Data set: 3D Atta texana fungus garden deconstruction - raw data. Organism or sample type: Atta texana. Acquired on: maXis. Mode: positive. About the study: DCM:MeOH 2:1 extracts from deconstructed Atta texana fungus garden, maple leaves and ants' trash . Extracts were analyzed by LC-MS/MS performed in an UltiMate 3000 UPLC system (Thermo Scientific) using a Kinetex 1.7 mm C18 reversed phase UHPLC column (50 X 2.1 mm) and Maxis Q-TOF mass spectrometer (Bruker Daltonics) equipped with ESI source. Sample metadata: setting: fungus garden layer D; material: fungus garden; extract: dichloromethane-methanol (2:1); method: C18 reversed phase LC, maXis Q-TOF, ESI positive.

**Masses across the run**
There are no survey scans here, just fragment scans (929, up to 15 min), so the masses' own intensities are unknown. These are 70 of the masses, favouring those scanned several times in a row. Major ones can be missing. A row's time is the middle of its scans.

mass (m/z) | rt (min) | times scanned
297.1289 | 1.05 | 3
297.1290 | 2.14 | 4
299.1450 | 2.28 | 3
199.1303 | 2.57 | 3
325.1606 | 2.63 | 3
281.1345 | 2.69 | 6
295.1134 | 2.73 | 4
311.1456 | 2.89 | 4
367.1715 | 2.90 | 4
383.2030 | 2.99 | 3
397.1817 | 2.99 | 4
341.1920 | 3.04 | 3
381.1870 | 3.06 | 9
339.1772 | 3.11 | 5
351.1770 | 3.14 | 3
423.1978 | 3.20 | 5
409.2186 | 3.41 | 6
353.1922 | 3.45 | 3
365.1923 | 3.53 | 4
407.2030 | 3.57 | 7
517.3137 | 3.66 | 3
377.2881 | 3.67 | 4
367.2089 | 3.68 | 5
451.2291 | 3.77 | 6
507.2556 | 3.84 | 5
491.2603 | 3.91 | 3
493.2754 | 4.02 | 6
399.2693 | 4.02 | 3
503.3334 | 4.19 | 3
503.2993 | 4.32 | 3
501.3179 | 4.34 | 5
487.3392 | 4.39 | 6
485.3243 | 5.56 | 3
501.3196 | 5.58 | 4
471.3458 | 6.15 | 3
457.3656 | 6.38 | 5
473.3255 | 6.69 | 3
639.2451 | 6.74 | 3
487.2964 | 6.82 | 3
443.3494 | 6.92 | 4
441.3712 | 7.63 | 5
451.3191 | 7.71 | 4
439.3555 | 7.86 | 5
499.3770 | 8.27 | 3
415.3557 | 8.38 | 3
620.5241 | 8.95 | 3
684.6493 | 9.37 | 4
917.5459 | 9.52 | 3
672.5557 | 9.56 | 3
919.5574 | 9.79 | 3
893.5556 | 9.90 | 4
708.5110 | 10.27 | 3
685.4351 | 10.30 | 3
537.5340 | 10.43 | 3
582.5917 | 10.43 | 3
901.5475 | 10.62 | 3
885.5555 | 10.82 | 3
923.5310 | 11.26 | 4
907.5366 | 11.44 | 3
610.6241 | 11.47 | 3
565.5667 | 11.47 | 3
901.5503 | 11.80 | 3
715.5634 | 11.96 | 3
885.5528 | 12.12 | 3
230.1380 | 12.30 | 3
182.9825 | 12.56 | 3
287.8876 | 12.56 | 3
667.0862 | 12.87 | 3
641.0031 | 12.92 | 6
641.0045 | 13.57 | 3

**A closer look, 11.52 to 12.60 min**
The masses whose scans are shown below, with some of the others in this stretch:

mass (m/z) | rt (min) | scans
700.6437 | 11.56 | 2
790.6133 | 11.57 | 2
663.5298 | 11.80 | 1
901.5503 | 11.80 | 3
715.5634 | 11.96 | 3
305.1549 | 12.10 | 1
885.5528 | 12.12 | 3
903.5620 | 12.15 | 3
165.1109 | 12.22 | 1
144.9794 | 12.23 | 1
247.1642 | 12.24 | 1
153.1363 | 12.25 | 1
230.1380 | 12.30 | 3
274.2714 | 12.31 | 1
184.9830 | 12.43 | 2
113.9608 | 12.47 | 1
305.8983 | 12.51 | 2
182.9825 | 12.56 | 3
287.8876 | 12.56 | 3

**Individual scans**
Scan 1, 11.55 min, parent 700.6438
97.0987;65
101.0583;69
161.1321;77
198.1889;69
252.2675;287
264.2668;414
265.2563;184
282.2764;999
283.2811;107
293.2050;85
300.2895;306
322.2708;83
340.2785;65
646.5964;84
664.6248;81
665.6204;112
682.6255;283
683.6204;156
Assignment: The ion is C42H86NO6+.

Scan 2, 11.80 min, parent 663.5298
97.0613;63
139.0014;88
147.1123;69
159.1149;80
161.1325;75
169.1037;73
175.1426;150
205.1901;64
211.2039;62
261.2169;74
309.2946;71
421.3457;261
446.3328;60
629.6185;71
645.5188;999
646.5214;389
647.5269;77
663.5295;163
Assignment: Likely inorganic or metal-containing ion. (p = 0.80)

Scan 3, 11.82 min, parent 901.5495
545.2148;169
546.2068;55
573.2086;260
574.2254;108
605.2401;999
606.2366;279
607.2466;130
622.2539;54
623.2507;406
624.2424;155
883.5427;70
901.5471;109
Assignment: Ion C55H73N4O7+, likely [M+H]+ of C55H72N4O7; structure open. (p = 0.79).
Peaks:
901.5471 precursor
623.2507 C35H35N4O7+
622.2539 C36H36N3O7+
606.2366 C36H34N2O7+•
605.2401 C35H33N4O6+
545.2148 C30H31N3O7+•
Possible structures for C55H72N4O7 [M+H]+ (probability):
0.52 C=Cc1c(C)c2cc3nc(c4c5[nH]c(cc6nc(cc1[nH]2)C(C=O)=C6CC)c(C)c5C(=O)C4(O)C(=O)OC)C(CCC(=O)OCC=C(C)CCCC(C)CCCC(C)CCCC(C)C)C3C
0.48 other

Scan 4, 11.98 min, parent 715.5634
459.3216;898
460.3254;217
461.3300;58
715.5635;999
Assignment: Best ion formula, uncertain: C46H76NaO4+. Another ion of the same compound would help confirm this. (p = 0.77).
Peaks:
715.5635 precursor
459.3216 C30H44NaO2+

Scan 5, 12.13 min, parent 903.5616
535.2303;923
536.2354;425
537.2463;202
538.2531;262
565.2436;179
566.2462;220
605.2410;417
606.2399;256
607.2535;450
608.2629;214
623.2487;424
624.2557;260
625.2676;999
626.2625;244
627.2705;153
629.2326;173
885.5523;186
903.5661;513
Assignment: Best ion formula, uncertain: C55H75N4O7+. (p = 0.60).
Peaks:
903.5661 precursor
885.5523 C55H73N4O6+ loss of H2O
625.2676 C35H37N4O7+
624.2557 C35H36N4O7+•
623.2487 C35H35N4O7+
608.2629 C37H38NO7+
607.2535 C35H35N4O6+
605.2410 C35H33N4O6+
565.2436 C33H33N4O5+
538.2531 C29H36N3O7+
537.2463 C29H35N3O7+•
535.2303 C29H33N3O7+•
Possible structures for C55H74N4O7 [M+H]+ (probability):
0.07 C=Cc1c(C)c2cc3nc(c4c5nc(cc6[nH]c(cc1[nH]2)c(C)c6CC)C(C)=C5C(=O)OC4(O)C(=O)OC)C(CCC(=O)OCC=C(C)CCCC(C)CCCC(C)CCCC(C)C)C3C
0.05 CCC1=C(C)C2=NC1=CC1=C(C)C3=C(O)C(O)(C(=O)OC)C(=C4NC(=CC5=NC(=C2)C(C(C)=O)=C5C)C(C)C4CCC(=O)OCC=C(C)CCCC(C)CCCC(C)CCCC(C)C)C3=N1
0.88 other

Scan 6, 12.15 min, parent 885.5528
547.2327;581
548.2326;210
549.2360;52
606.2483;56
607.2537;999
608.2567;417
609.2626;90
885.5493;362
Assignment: Ion C55H73N4O6+, likely [M+H]+ of C55H72N4O6; structure open. (p = 0.90).
Peaks:
885.5493 precursor
607.2537 C35H35N4O6+
548.2326 C34H32N2O5+•
547.2327 C33H31N4O4+

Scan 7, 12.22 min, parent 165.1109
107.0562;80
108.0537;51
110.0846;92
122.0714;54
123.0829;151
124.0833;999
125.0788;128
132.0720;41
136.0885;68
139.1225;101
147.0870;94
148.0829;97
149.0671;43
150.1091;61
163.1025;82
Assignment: Best ion formula, uncertain: C6H14N4Na+. This scan alone may not settle the call.

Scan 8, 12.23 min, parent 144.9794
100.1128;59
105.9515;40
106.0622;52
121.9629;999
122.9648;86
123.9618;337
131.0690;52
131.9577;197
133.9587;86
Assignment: Likely inorganic or metal-containing ion. (p = 0.80)

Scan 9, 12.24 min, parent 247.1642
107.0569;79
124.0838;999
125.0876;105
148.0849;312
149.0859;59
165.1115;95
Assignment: Best ion formula, uncertain: C11H23N2O4+. This scan alone may not settle the call.

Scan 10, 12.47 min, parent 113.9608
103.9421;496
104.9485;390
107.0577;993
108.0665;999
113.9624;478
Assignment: Likely inorganic or metal-containing ion. This scan alone may not settle the call. (p = 0.78)

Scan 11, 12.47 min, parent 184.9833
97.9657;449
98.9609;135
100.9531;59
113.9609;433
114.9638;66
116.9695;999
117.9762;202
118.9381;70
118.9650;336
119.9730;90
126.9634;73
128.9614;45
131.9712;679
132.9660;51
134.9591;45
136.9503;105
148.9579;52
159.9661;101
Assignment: Likely inorganic or metal-containing ion. (p = 0.80)

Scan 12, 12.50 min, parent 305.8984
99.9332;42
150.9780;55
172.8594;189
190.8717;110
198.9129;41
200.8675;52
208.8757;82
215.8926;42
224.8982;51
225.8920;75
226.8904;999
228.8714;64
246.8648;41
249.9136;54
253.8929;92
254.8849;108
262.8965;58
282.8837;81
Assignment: Likely inorganic or metal-containing ion. (p = 0.65)

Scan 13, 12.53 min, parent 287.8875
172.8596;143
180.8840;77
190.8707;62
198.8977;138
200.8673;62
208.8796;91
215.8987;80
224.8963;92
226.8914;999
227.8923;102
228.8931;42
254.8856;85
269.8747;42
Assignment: Likely inorganic or metal-containing ion. (p = 0.80)

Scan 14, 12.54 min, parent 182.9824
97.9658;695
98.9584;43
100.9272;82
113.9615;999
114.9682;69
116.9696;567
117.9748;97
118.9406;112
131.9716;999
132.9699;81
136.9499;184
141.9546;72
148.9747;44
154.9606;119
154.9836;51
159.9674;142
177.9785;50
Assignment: Likely inorganic or metal-containing ion. (p = 0.80)

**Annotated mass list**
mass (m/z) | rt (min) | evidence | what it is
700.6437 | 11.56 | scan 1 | probably C42H86NO6+
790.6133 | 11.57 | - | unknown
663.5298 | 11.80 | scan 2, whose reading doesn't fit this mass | unknown
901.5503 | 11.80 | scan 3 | probably C55H72N4O7 [M+H]+
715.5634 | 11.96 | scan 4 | tentatively C46H76NaO4+
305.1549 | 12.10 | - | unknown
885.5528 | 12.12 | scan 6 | probably C55H72N4O6 [M+H]+
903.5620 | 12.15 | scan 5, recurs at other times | tentatively C55H75N4O7+ (perhaps background, or a peak's tail)
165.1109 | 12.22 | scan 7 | tentatively C6H14N4Na+
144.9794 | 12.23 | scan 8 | probably an inorganic or metal-containing ion
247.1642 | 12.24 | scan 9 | tentatively C11H23N2O4+
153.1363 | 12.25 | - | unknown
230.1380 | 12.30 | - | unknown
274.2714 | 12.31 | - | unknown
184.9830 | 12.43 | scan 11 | probably an inorganic or metal-containing ion
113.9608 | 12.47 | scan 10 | probably an inorganic or metal-containing ion
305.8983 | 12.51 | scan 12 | probably an inorganic or metal-containing ion
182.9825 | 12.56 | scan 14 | probably an inorganic or metal-containing ion
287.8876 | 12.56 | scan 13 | probably an inorganic or metal-containing ion